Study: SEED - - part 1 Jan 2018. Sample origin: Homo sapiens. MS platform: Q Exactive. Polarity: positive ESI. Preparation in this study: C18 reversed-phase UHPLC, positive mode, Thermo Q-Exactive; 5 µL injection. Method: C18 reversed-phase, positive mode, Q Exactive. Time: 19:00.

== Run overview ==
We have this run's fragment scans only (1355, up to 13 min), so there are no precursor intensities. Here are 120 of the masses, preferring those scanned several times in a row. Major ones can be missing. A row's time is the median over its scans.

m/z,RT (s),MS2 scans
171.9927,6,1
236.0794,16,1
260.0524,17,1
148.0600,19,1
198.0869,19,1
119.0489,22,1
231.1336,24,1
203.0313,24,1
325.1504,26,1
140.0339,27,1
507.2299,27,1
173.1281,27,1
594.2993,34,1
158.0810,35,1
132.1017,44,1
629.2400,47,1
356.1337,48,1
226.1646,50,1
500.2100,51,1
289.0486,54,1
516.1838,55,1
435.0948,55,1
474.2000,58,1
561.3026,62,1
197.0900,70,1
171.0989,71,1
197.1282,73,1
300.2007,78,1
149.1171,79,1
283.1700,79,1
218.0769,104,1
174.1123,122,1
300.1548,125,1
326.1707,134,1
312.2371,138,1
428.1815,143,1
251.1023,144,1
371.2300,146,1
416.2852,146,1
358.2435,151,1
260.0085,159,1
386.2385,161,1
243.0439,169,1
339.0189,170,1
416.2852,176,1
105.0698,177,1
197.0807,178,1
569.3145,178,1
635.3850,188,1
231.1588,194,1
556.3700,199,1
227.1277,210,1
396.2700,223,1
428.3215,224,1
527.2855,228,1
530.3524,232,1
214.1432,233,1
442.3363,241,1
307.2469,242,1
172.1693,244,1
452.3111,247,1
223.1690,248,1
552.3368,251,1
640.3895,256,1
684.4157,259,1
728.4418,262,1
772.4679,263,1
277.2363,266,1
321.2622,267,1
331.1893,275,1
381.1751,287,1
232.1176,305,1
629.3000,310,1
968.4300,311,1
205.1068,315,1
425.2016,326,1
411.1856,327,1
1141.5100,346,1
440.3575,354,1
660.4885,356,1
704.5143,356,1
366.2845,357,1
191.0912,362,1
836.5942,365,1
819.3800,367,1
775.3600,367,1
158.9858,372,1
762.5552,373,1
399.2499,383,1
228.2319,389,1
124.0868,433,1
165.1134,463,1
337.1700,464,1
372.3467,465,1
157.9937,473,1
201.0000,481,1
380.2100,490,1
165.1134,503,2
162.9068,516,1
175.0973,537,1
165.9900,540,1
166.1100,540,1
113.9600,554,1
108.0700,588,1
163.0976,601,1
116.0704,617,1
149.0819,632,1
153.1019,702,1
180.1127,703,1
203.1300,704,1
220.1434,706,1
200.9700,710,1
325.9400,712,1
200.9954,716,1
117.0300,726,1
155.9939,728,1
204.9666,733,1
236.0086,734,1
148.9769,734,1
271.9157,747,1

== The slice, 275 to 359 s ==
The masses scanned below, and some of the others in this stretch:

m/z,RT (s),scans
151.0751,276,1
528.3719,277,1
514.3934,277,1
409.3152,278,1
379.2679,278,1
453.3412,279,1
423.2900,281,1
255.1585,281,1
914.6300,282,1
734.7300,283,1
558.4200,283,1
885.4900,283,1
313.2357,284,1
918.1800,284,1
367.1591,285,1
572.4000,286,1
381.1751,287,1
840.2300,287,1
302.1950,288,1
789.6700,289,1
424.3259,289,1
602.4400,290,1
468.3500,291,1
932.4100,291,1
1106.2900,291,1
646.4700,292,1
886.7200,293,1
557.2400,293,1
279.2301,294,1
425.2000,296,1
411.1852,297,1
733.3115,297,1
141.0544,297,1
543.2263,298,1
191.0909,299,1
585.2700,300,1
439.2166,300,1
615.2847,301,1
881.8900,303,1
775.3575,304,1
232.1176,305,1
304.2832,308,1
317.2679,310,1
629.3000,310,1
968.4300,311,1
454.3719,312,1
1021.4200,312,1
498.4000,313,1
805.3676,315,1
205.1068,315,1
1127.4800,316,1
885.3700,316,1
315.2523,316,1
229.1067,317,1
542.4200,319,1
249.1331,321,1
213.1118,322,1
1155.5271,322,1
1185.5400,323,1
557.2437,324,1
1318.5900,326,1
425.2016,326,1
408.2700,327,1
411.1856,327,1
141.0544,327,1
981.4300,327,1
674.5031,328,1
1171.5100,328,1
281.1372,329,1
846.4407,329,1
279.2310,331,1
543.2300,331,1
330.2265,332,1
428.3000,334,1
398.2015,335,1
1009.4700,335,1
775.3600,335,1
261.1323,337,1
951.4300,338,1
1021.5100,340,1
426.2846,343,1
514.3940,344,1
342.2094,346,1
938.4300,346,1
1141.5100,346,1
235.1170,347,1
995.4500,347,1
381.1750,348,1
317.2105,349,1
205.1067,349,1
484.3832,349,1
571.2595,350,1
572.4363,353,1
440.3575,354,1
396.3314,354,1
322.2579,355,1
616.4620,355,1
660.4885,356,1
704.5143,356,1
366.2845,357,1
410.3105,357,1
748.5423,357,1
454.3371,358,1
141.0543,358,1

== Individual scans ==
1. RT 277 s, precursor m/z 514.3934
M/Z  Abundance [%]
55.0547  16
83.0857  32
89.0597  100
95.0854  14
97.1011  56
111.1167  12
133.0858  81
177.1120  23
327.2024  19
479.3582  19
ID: C25H56NO9+; most likely C25H52O9 as [M+NH4]+. No structure assigned. (p = 0.98).
Fragment ions:
  479.3582: C25H51O8+ loss of H2O + NH3
  327.2024: C14H31O8+
  177.1120: C8H17O4+
  133.0858: C6H13O3+
  111.1167: C8H15+
  97.1011: C7H13+
  95.0854: C7H11+
  89.0597: C4H9O2+
  83.0857: C6H11+
  55.0547: C4H7+
Possible structures for C25H52O9 [M+NH4]+ (probability):
  CCCCCCCCCC(O)COCCOCCOCCOCCOCCOCCOCCO 0.19
  OCCCCCCCCCCCOCCOCCOCCOCCOCCOCCOCCO (in silico) 0.15
  not listed 0.66

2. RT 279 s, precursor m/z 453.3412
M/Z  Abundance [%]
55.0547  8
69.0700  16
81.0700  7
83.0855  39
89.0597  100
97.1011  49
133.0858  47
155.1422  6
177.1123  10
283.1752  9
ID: C23H49O8+; most likely C23H48O8 as [M+H]+. No structure assigned. (p = 0.95).
Fragment ions:
  283.1752: C12H27O7+
  177.1123: C8H17O4+
  155.1422: C10H19O+
  133.0858: C6H13O3+
  97.1011: C7H13+
  89.0597: C4H9O2+
  83.0855: C6H11+
  81.0700: C6H9+
  69.0700: C5H9+
  55.0547: C4H7+
Possible structures for C23H48O8 [M+H]+ (probability):
  OCCCCCCCCCCCOCCOCCOCCOCCOCCOCCO (in silico) 0.11
  CCCCCCCCCC(O)COCCOCCOCCOCCOCCOCCO 0.05
  not listed 0.84

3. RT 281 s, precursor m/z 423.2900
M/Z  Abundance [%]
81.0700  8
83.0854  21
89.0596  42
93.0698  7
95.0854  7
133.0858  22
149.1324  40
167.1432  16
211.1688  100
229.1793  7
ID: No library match. Formula: undetermined. Fragments with one fitting formula: 167.1432 C11H19O+, 149.1324 C11H17+, 133.0858 C6H13O3+, 95.0854 C7H11+, 93.0698 C7H9+, 89.0596 C4H9O2+, 83.0854 C6H11+, 81.0700 C6H9+.

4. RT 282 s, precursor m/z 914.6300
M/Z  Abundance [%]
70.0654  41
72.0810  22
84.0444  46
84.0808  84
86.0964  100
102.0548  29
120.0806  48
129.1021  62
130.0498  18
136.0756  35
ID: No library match. Formula: undetermined. Fragments with one fitting formula: 136.0756 C8H10NO+, 130.0498 C5H8NO3+, 129.1021 C6H13N2O+, 120.0806 C8H10N+, 102.0548 C4H8NO2+, 86.0964 C5H12N+, 84.0808 C5H10N+, 84.0444 C4H6NO+, 72.0810 C4H10N+, 70.0654 C4H8N+.

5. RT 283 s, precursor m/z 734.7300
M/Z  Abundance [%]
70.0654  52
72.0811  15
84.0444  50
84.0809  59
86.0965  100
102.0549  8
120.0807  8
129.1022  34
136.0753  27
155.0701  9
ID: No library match. Formula: undetermined. Fragments with one fitting formula: 155.0701 C8H11O3+, 129.1022 C6H13N2O+, 120.0807 C8H10N+, 102.0549 C4H8NO2+, 86.0965 C5H12N+, 84.0809 C5H10N+, 84.0444 C4H6NO+, 72.0811 C4H10N+, 70.0654 C4H8N+.

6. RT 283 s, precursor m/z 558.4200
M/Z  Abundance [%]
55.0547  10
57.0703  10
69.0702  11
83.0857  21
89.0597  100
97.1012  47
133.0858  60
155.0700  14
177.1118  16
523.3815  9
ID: C27H60NO10+; most likely C27H56O10 as [M+NH4]+. No structure assigned. (p = 0.94). Likely class: Organooxygen compounds.
Fragment ions:
  523.3815: C27H55O9+ loss of H2O + NH3
  177.1118: C8H17O4+
  155.0700: C8H11O3+
  133.0858: C6H13O3+
  97.1012: C7H13+
  89.0597: C4H9O2+
  83.0857: C6H11+
  69.0702: C5H9+
  57.0703: C4H9+
  55.0547: C4H7+
Possible structures for C27H56O10 [M+NH4]+ (probability):
  OCCCCCCCCCCCOCCOCCOCCOCCOCCOCCOCCOCCO (in silico) 0.09
  CCCCCCCCCC(O)COCCOCCOCCOCCOCCOCCOCCOCCO 0.06
  not listed 0.85

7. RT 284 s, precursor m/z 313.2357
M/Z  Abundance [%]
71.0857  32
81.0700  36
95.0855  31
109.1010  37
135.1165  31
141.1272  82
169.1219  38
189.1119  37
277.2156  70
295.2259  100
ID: The ion is C18H33O4+. (p = 1.00).
Fragment ions:
  295.2259: C18H31O3+ loss of H2O
  277.2156: C18H29O2+ loss of 2 H2O
  189.1119: C9H17O4+
  169.1219: C10H17O2+
  141.1272: C9H17O+
  135.1165: C10H15+
  109.1010: C8H13+
  95.0855: C7H11+
  81.0700: C6H9+
  71.0857: C5H11+

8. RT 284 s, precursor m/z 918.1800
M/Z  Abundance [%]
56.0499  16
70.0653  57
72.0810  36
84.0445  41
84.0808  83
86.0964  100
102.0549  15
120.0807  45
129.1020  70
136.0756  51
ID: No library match. Formula: undetermined. Fragments with one fitting formula: 136.0756 C8H10NO+, 129.1020 C6H13N2O+, 120.0807 C8H10N+, 102.0549 C4H8NO2+, 86.0964 C5H12N+, 84.0808 C5H10N+, 84.0445 C4H6NO+, 72.0810 C4H10N+, 70.0653 C4H8N+, 56.0499 C3H6N+.

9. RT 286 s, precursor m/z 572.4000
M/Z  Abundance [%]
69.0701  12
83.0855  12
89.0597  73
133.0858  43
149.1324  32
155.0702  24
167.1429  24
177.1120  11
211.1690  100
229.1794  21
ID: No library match. Tentative formulas, best first: C27H58NO11+, score 0.42. Fragments with one fitting formula: 167.1429 C11H19O+, 155.0702 C8H11O3+, 149.1324 C11H17+, 133.0858 C6H13O3+, 89.0597 C4H9O2+, 83.0855 C6H11+, 69.0701 C5H9+.

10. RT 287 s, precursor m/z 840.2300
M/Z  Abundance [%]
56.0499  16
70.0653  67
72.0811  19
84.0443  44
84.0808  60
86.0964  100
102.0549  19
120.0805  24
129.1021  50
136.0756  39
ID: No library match. Formula: undetermined. Fragments with one fitting formula: 136.0756 C8H10NO+, 129.1021 C6H13N2O+, 120.0805 C8H10N+, 102.0549 C4H8NO2+, 86.0964 C5H12N+, 84.0808 C5H10N+, 84.0443 C4H6NO+, 72.0811 C4H10N+, 70.0653 C4H8N+, 56.0499 C3H6N+.

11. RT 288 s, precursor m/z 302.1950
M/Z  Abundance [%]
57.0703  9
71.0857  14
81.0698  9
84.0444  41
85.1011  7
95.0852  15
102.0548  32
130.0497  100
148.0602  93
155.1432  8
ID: C15H27NO5, seen as [M+H]+. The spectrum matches Glu-C10:0, CCCCCCCCCC(=O)NC(CCC(=O)O)C(=O)O (MSI level 2).
Fragment ions:
  155.1432: C10H19O+ from *C(=O)CCCCCCCCC
  148.0602: C5H10NO4+ from *NC(CCC(=O)O)C(=O)O
  130.0497: C5H8NO3+
  102.0548: C4H8NO2+
  95.0852: C7H11+
  85.1011: C6H13+ from *CCCCCC
  84.0444: C4H6NO+
  81.0698: C6H9+
  71.0857: C5H11+ from *CCCCC
  57.0703: C4H9+ from *CCCC

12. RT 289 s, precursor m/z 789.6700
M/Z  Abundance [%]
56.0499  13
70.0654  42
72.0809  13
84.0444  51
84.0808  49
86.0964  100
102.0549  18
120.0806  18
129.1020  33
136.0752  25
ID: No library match. Formula: undetermined. Fragments with one fitting formula: 129.1020 C6H13N2O+, 120.0806 C8H10N+, 102.0549 C4H8NO2+, 86.0964 C5H12N+, 84.0808 C5H10N+, 84.0444 C4H6NO+, 72.0809 C4H10N+, 70.0654 C4H8N+, 56.0499 C3H6N+.

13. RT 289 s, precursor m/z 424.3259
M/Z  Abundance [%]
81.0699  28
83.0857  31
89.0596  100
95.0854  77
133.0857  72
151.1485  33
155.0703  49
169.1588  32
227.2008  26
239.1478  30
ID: C21H46NO7+; most likely C21H42O7 as [M+NH4]+. No structure assigned. (p = 0.95).
Fragment ions:
  239.1478: C10H23O6+
  227.2008: C14H27O2+
  169.1588: C11H21O+
  155.0703: C8H11O3+
  151.1485: C11H19+
  133.0857: C6H13O3+
  95.0854: C7H11+
  89.0596: C4H9O2+
  83.0857: C6H11+
  81.0699: C6H9+

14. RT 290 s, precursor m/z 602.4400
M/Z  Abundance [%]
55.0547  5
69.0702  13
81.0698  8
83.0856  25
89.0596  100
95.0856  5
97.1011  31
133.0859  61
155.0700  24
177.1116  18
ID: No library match. Formula: undetermined. Fragments with one fitting formula: 133.0859 C6H13O3+, 97.1011 C7H13+, 89.0596 C4H9O2+, 83.0856 C6H11+, 81.0698 C6H9+, 69.0702 C5H9+, 55.0547 C4H7+.

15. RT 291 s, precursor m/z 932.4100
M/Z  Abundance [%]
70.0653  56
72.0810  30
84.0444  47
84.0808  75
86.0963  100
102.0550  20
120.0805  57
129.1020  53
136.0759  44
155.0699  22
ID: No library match. Formula: undetermined. Fragments with one fitting formula: 136.0759 C8H10NO+, 120.0805 C8H10N+, 102.0550 C4H8NO2+, 86.0963 C5H12N+, 84.0808 C5H10N+, 84.0444 C4H6NO+, 72.0810 C4H10N+, 70.0653 C4H8N+.

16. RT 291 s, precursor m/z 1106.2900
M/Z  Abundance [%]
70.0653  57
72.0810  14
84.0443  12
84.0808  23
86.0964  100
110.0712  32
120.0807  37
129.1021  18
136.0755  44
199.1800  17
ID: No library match. Formula: undetermined. Fragments with one fitting formula: 136.0755 C8H10NO+, 129.1021 C6H13N2O+, 120.0807 C8H10N+, 110.0712 C5H8N3+, 86.0964 C5H12N+, 84.0808 C5H10N+, 84.0443 C4H6NO+, 72.0810 C4H10N+, 70.0653 C4H8N+.

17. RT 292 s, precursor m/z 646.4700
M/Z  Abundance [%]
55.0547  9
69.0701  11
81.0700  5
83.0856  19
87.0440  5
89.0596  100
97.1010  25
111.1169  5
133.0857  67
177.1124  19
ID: C31H68NO12+; most likely C31H64O12 as [M+NH4]+. No structure assigned. (p = 0.97).
Fragment ions:
  177.1124: C8H17O4+
  133.0857: C6H13O3+
  111.1169: C8H15+
  97.1010: C7H13+
  89.0596: C4H9O2+
  87.0440: C4H7O2+
  83.0856: C6H11+
  81.0700: C6H9+
  69.0701: C5H9+
  55.0547: C4H7+
Possible structures for C31H64O12 [M+NH4]+ (probability):
  OCCCCCCCCCCCOCCOCCOCCOCCOCCOCCOCCOCCOCCOCCO (in silico) 0.04
  CCCCCCCCCC(O)COCCOCCOCCOCCOCCOCCOCCOCCOCCOCCO (in silico) 0.04
  CCCCCCCCCCC(O)OCCOCCOCCOCCOCCOCCOCCOCCOCCOCCO (in silico) 0.03
  not listed 0.89

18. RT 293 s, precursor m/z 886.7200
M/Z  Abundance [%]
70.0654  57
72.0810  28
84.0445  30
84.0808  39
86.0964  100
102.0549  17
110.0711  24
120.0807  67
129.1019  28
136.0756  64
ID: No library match. Formula: undetermined. Fragments with one fitting formula: 136.0756 C8H10NO+, 120.0807 C8H10N+, 110.0711 C5H8N3+, 102.0549 C4H8NO2+, 86.0964 C5H12N+, 84.0808 C5H10N+, 84.0445 C4H6NO+, 72.0810 C4H10N+, 70.0654 C4H8N+.

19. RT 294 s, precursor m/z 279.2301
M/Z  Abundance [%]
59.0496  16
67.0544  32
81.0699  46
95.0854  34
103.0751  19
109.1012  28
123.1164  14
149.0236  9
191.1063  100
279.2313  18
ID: Tentative composition C18H31O2+. This scan alone may not settle the call. (p = 0.83).
Fragment ions:
  279.2313: C18H31O2+ (precursor)
  123.1164: C9H15+
  109.1012: C8H13+
  103.0751: C5H11O2+
  95.0854: C7H11+
  81.0699: C6H9+
  67.0544: C5H7+
  59.0496: C3H7O+

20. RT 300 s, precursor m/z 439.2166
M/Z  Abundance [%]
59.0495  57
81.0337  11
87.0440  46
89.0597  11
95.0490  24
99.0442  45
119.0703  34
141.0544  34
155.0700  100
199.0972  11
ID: Tentative composition C19H35O11+. (p = 0.81).
Fragment ions:
  199.0972: C10H15O4+
  155.0700: C8H11O3+
  141.0544: C7H9O3+
  119.0703: C5H11O3+
  99.0442: C5H7O2+
  95.0490: C6H7O+
  89.0597: C4H9O2+
  87.0440: C4H7O2+
  81.0337: C5H5O+
  59.0495: C3H7O+

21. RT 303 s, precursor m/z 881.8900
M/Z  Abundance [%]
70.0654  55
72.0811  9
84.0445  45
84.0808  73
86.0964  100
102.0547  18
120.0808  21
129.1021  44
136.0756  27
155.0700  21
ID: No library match. Formula: undetermined. Fragments with one fitting formula: 136.0756 C8H10NO+, 129.1021 C6H13N2O+, 120.0808 C8H10N+, 102.0547 C4H8NO2+, 86.0964 C5H12N+, 84.0808 C5H10N+, 84.0445 C4H6NO+, 72.0811 C4H10N+, 70.0654 C4H8N+.

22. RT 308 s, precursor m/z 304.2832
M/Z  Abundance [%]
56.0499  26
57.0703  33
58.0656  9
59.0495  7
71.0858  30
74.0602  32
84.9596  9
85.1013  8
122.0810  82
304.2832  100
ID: C17H38NO3+; most likely C17H37NO3 as [M+H]+. No structure assigned. (p = 0.78).
Fragment ions:
  304.2832: C17H38NO3+ (precursor)
  122.0810: C4H12NO3+
  85.1013: C6H13+
  74.0602: C3H8NO+
  71.0858: C5H11+
  59.0495: C3H7O+
  58.0656: C3H8N+
  57.0703: C4H9+
  56.0499: C3H6N+
Possible structures for C17H37NO3 [M+H]+ (probability):
  N,N-bis(2-hydroxyethyl)tridecan-1-amine oxide, CCCCCCCCCCCCC[N+]([O-])(CCO)CCO 0.51
  CCCCCCCCCCCC(C)[N+]([O-])(CCO)CCO (in silico) 0.03
  not listed 0.46

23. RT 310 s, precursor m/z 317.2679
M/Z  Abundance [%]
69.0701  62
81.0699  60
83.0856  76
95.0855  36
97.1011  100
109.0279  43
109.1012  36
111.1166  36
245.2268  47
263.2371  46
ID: Likely 9,10-Dihydroxystearic acid, CCCCCCCCC(O)C(O)CCCCCCCC(=O)O or a close isomer (C18H36O4, [M+H]+). (p = 0.80).
Fragment ions:
  263.2371: C18H31O+ loss of 3 H2O
  245.2268: C18H29+
  111.1166: C8H15+
  109.1012: C8H13+
  97.1011: C7H13+
  95.0855: C7H11+
  83.0856: C6H11+
  81.0699: C6H9+
  69.0701: C5H9+

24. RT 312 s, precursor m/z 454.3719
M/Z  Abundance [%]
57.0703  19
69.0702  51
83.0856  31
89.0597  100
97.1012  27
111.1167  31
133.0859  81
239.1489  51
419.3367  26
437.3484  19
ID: C23H52NO7+; most likely C23H48O7 as [M+NH4]+. No structure assigned. (p = 0.81).
Fragment ions:
  437.3484: C23H49O7+ loss of NH3
  419.3367: C23H47O6+ loss of H2O + NH3
  239.1489: C10H23O6+
  133.0859: C6H13O3+
  111.1167: C8H15+
  97.1012: C7H13+
  89.0597: C4H9O2+
  83.0856: C6H11+
  69.0702: C5H9+
  57.0703: C4H9+

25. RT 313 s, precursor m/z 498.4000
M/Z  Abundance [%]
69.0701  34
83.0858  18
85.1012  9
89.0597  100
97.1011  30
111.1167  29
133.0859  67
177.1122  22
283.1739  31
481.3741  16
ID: C25H56NO8+; most likely C25H52O8 as [M+NH4]+. No structure assigned. (p = 0.85).
Fragment ions:
  481.3741: C25H53O8+ loss of NH3
  283.1739: C12H27O7+
  177.1122: C8H17O4+
  133.0859: C6H13O3+
  111.1167: C8H15+
  97.1011: C7H13+
  89.0597: C4H9O2+
  85.1012: C6H13+
  83.0858: C6H11+
  69.0701: C5H9+
Possible structures for C25H52O8 [M+NH4]+ (probability):
  CCCCCCCCCCCC(O)COCCOCCOCCOCCOCCOCCO (in silico) 0.10
  CCCCCCCCCCCOCCOCCOCCOCCOCCOCCOCCO 0.04
  not listed 0.86

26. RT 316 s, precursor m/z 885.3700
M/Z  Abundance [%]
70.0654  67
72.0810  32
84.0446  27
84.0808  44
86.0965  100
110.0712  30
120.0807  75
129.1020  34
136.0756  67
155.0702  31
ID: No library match. Formula: undetermined. Fragments with one fitting formula: 155.0702 C8H11O3+, 136.0756 C8H10NO+, 120.0807 C8H10N+, 110.0712 C5H8N3+, 86.0965 C5H12N+, 84.0808 C5H10N+, 84.0446 C4H6NO+, 72.0810 C4H10N+, 70.0654 C4H8N+.

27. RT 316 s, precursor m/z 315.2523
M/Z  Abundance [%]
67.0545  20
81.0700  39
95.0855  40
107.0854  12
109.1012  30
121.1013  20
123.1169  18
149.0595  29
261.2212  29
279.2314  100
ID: The ion is C18H35O4+. (p = 1.00).
Fragment ions:
  279.2314: C18H31O2+ loss of 2 H2O
  261.2212: C18H29O+ loss of 3 H2O
  123.1169: C9H15+
  121.1013: C9H13+
  109.1012: C8H13+
  107.0854: C8H11+
  95.0855: C7H11+
  81.0700: C6H9+
  67.0545: C5H7+

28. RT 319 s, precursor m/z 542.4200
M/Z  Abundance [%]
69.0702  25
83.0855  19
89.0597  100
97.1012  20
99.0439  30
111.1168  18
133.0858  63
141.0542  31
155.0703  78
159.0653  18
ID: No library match. Formula: undetermined. Fragments with one fitting formula: 155.0703 C8H11O3+, 133.0858 C6H13O3+, 111.1168 C8H15+, 99.0439 C5H7O2+, 97.1012 C7H13+, 89.0597 C4H9O2+, 83.0855 C6H11+, 69.0702 C5H9+.

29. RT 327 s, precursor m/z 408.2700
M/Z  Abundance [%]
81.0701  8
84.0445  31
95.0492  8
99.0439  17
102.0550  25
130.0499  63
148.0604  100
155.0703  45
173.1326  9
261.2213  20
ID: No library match. Formula: undetermined. Fragments with one fitting formula: 173.1326 C13H17+, 155.0703 C8H11O3+, 130.0499 C5H8NO3+, 102.0550 C4H8NO2+, 99.0439 C5H7O2+, 95.0492 C6H7O+, 84.0445 C4H6NO+, 81.0701 C6H9+.

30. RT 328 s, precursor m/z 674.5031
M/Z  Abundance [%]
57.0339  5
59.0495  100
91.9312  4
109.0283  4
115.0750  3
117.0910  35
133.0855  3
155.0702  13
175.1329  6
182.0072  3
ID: [M+NH4]+ of C33H68O12: PPG (11), CC(O)COC(C)COC(C)COC(C)COC(C)COC(C)COC(C)COC(C)COC(C)COC(C)COC(C)CO. (p = 0.91). Likely class: Organooxygen compounds.
Fragment ions:
  175.1329: C9H19O3+
  155.0702: C8H11O3+
  117.0910: C6H13O2+
  59.0495: C3H7O+
  57.0339: C3H5O+
Possible structures for C33H68O12 [M+NH4]+ (probability):
  PPG (11), CC(O)COC(C)COC(C)COC(C)COC(C)COC(C)COC(C)COC(C)COC(C)COC(C)COC(C)CO 0.91
  not listed 0.09

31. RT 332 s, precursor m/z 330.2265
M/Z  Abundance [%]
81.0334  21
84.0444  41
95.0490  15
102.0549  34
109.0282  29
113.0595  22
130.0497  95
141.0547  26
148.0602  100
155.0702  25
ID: C17H31NO5, seen as [M+H]+. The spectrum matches glutamate dodecanoic acid, CCCCCCCCCCCC(=O)NC(CCC(=O)O)C(=O)O (MSI level 2). Branching and double-bond position are not determined by this spectrum.
Fragment ions:
  155.0702: C8H11O3+
  148.0602: C5H10NO4+
  141.0547: C7H9O3+
  130.0497: C5H8NO3+
  113.0595: C6H9O2+
  109.0282: C6H5O2+
  102.0549: C4H8NO2+
  95.0490: C6H7O+
  84.0444: C4H6NO+
  81.0334: C5H5O+

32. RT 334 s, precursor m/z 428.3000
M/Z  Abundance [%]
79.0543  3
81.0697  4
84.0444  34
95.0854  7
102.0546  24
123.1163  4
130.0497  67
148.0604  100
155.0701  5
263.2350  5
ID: C23H42NO6+; most likely C23H41NO6 as [M+H]+. No structure assigned. (p = 0.93).
Fragment ions:
  155.0701: C8H11O3+
  148.0604: C5H10NO4+
  130.0497: C5H8NO3+
  102.0546: C4H8NO2+
  95.0854: C7H11+
  84.0444: C4H6NO+

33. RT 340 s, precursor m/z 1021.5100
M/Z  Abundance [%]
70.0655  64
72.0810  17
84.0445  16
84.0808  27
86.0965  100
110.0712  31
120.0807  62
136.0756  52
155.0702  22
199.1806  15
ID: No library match. Formula: undetermined. Fragments with one fitting formula: 155.0702 C8H11O3+, 136.0756 C8H10NO+, 120.0807 C8H10N+, 110.0712 C5H8N3+, 86.0965 C5H12N+, 84.0808 C5H10N+, 84.0445 C4H6NO+, 72.0810 C4H10N+, 70.0655 C4H8N+.

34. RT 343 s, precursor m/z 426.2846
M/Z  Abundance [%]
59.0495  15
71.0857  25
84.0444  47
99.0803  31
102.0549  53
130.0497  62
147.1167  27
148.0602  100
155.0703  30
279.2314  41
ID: C23H40NO6+; most likely C23H39NO6 as [M+H]+. No structure assigned. (p = 0.84). Likely class: Carboxylic acids and derivatives.
Fragment ions:
  279.2314: C18H31O2+
  155.0703: C8H11O3+
  148.0602: C5H10NO4+
  147.1167: C11H15+
  130.0497: C5H8NO3+
  102.0549: C4H8NO2+
  99.0803: C6H11O+
  84.0444: C4H6NO+
  71.0857: C5H11+
  59.0495: C3H7O+

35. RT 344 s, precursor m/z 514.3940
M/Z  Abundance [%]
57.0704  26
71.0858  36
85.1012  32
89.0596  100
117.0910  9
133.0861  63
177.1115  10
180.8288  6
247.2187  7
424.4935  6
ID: C25H56NO9+; most likely C25H52O9 as [M+NH4]+. No structure assigned. (p = 0.95). Likely class: Organooxygen compounds.
Fragment ions:
  177.1115: C8H17O4+
  133.0861: C6H13O3+
  117.0910: C6H13O2+
  89.0596: C4H9O2+
  85.1012: C6H13+
  71.0858: C5H11+
  57.0704: C4H9+
Possible structures for C25H52O9 [M+NH4]+ (probability):
  CCCCCCCCCOCCOCCOCCOCCOCCOCCOCCOCCO 0.46
  CC(C)CCCCCCOCCOCCOCCOCCOCCOCCOCCOCCO (in silico) 0.03
  not listed 0.51

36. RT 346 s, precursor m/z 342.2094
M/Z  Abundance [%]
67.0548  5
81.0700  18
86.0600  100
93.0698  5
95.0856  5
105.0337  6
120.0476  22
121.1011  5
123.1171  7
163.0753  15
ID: C18H32NO3S+; most likely C18H31NO3S as [M+H]+. No structure assigned. (p = 0.71).
Fragment ions:
  163.0753: C10H11O2+
  123.1171: C9H15+
  121.1011: C9H13+
  120.0476: C4H10NOS+
  105.0337: C7H5O+
  95.0856: C7H11+
  93.0698: C7H9+
  86.0600: C4H8NO+
  81.0700: C6H9+
  67.0548: C5H7+

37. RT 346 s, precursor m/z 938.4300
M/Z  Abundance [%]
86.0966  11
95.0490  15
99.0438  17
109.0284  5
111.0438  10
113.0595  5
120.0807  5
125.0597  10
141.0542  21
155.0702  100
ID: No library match. Formula: undetermined. Fragments with one fitting formula: 155.0702 C8H11O3+, 125.0597 C7H9O2+, 120.0807 C8H10N+, 109.0284 C6H5O2+, 95.0490 C6H7O+, 86.0966 C5H12N+.

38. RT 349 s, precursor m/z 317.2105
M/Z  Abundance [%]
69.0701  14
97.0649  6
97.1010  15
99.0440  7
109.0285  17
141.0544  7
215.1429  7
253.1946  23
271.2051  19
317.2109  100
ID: The ion is C20H29O3+. (p = 1.00).
Fragment ions:
  317.2109: C20H29O3+ (precursor)
  271.2051: C19H27O+ loss of CH2O2
  253.1946: C19H25+ loss of CH2O2 + H2O
  215.1429: C15H19O+
  141.0544: C7H9O3+
  109.0285: C6H5O2+
  99.0440: C5H7O2+
  97.1010: C7H13+
  97.0649: C6H9O+
  69.0701: C5H9+

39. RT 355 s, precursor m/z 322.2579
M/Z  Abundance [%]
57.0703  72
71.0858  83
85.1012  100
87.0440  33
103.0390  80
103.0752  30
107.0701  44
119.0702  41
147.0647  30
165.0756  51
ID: C16H36NO5+; most likely C16H32O5 as [M+NH4]+. No structure assigned. (p = 0.98).
Fragment ions:
  165.0756: C6H13O5+
  147.0647: C6H11O4+
  119.0702: C5H11O3+
  107.0701: C4H11O3+
  103.0752: C5H11O2+
  103.0390: C4H7O3+
  87.0440: C4H7O2+
  85.1012: C6H13+
  71.0858: C5H11+
  57.0703: C4H9+
Possible structures for C16H32O5 [M+NH4]+ (probability):
  2-[2-(2-decoxyethoxy)ethoxy]acetic acid, CCCCCCCCCCOCCOCCOCC(=O)O (in silico) 0.13
  not listed 0.87

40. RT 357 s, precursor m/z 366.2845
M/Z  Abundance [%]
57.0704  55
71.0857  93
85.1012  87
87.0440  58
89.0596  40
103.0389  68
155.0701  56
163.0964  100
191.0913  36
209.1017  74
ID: C18H40NO6+; most likely C18H36O6 as [M+NH4]+. No structure assigned. (p = 0.96).
Fragment ions:
  209.1017: C8H17O6+
  191.0913: C8H15O5+
  163.0964: C7H15O4+
  155.0701: C8H11O3+
  103.0389: C4H7O3+
  89.0596: C4H9O2+
  87.0440: C4H7O2+
  85.1012: C6H13+
  71.0857: C5H11+
  57.0704: C4H9+
Possible structures for C18H36O6 [M+NH4]+ (probability):
  2-[2-[2-(2-decoxyethoxy)ethoxy]ethoxy]acetic acid, CCCCCCCCCCOCCOCCOCCOCC(=O)O 0.44
  not listed 0.56

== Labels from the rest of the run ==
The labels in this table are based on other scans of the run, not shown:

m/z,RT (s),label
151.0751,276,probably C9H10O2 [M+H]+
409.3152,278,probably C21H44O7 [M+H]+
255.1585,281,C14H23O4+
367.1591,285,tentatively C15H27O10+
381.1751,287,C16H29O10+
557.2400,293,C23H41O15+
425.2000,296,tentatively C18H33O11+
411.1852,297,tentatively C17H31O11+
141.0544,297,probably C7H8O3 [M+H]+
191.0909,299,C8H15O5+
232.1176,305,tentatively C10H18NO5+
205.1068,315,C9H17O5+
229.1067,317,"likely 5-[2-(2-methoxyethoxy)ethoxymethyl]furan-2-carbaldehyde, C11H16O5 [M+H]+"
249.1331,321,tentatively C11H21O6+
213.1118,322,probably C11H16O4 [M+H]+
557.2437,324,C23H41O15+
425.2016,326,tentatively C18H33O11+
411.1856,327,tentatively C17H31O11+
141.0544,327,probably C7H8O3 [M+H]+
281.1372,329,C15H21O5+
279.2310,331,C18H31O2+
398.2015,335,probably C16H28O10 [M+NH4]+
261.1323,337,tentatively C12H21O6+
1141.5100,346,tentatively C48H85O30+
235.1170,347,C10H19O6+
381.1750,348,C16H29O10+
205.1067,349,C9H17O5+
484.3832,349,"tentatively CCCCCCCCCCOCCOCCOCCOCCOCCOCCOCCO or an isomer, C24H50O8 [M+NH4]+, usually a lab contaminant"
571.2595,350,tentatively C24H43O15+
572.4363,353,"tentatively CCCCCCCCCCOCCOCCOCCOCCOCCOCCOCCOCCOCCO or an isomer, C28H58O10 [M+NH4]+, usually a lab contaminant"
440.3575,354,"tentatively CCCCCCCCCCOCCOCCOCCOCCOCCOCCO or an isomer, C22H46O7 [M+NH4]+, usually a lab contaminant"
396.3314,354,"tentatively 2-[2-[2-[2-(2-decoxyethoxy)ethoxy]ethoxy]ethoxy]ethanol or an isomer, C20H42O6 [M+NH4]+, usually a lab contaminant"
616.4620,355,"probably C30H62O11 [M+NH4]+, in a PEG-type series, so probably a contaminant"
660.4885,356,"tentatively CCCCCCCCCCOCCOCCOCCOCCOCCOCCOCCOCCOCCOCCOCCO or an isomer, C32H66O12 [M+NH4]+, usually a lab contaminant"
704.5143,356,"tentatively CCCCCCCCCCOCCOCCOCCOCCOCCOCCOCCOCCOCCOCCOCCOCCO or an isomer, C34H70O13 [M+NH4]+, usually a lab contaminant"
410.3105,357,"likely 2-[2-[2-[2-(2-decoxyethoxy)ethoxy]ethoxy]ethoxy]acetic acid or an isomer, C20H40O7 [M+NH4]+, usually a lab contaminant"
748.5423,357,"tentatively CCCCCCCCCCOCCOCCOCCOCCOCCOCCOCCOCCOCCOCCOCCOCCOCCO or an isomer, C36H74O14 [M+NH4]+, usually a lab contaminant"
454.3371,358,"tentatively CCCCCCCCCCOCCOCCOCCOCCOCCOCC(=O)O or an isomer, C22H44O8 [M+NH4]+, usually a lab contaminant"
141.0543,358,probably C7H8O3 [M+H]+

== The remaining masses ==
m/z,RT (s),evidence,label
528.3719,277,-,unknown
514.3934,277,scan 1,"probably C25H52O9 [M+NH4]+, in a PEG-type series, so probably a contaminant"
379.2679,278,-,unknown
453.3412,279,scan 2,probably C23H48O8 [M+H]+
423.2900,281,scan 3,unknown
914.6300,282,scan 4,unknown
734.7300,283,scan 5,unknown
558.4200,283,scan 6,"probably C27H56O10 [M+NH4]+, in a PEG-type series, so probably a contaminant"
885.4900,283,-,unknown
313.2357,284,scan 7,C18H33O4+
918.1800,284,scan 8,unknown
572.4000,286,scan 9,unknown
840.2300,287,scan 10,unknown
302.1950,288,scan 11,"putatively Glu-C10:0, C15H27NO5 [M+H]+"
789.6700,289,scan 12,unknown
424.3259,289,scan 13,probably C21H42O7 [M+NH4]+
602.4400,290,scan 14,unknown
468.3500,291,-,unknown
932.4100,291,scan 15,unknown
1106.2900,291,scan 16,unknown
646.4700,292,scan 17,probably C31H64O12 [M+NH4]+
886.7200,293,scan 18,unknown
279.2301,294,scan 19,tentatively C18H31O2+
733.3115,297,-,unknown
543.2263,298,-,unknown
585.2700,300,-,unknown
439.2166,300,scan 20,tentatively C19H35O11+
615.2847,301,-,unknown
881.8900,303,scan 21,unknown
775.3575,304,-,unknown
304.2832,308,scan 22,probably C17H37NO3 [M+H]+
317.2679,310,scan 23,"likely 9,10-Dihydroxystearic acid or an isomer, C18H36O4 [M+H]+"
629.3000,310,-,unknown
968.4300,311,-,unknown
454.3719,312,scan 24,probably C23H48O7 [M+NH4]+
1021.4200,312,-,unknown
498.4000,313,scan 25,probably C25H52O8 [M+NH4]+
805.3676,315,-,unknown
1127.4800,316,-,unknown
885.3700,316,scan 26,unknown
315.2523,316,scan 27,C18H35O4+
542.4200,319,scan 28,unknown
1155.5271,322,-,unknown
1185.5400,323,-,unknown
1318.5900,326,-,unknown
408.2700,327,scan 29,unknown
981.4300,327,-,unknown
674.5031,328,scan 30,"PPG (11), C33H68O12 [M+NH4]+, usually a lab contaminant"
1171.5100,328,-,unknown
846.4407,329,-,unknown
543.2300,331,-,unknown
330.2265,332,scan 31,"putatively glutamate dodecanoic acid or an isomer, C17H31NO5 [M+H]+"
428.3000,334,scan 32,probably C23H41NO6 [M+H]+
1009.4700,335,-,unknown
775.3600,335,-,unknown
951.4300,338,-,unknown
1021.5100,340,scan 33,unknown
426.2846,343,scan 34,probably C23H39NO6 [M+H]+
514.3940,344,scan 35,probably C25H52O9 [M+NH4]+
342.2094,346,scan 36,probably C18H31NO3S [M+H]+
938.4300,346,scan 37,unknown
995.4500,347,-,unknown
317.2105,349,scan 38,C20H29O3+
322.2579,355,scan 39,"probably C16H32O5 [M+NH4]+, in a PEG-type series, so probably a contaminant"
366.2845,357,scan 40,"probably C18H36O6 [M+NH4]+, in a PEG-type series, so probably a contaminant"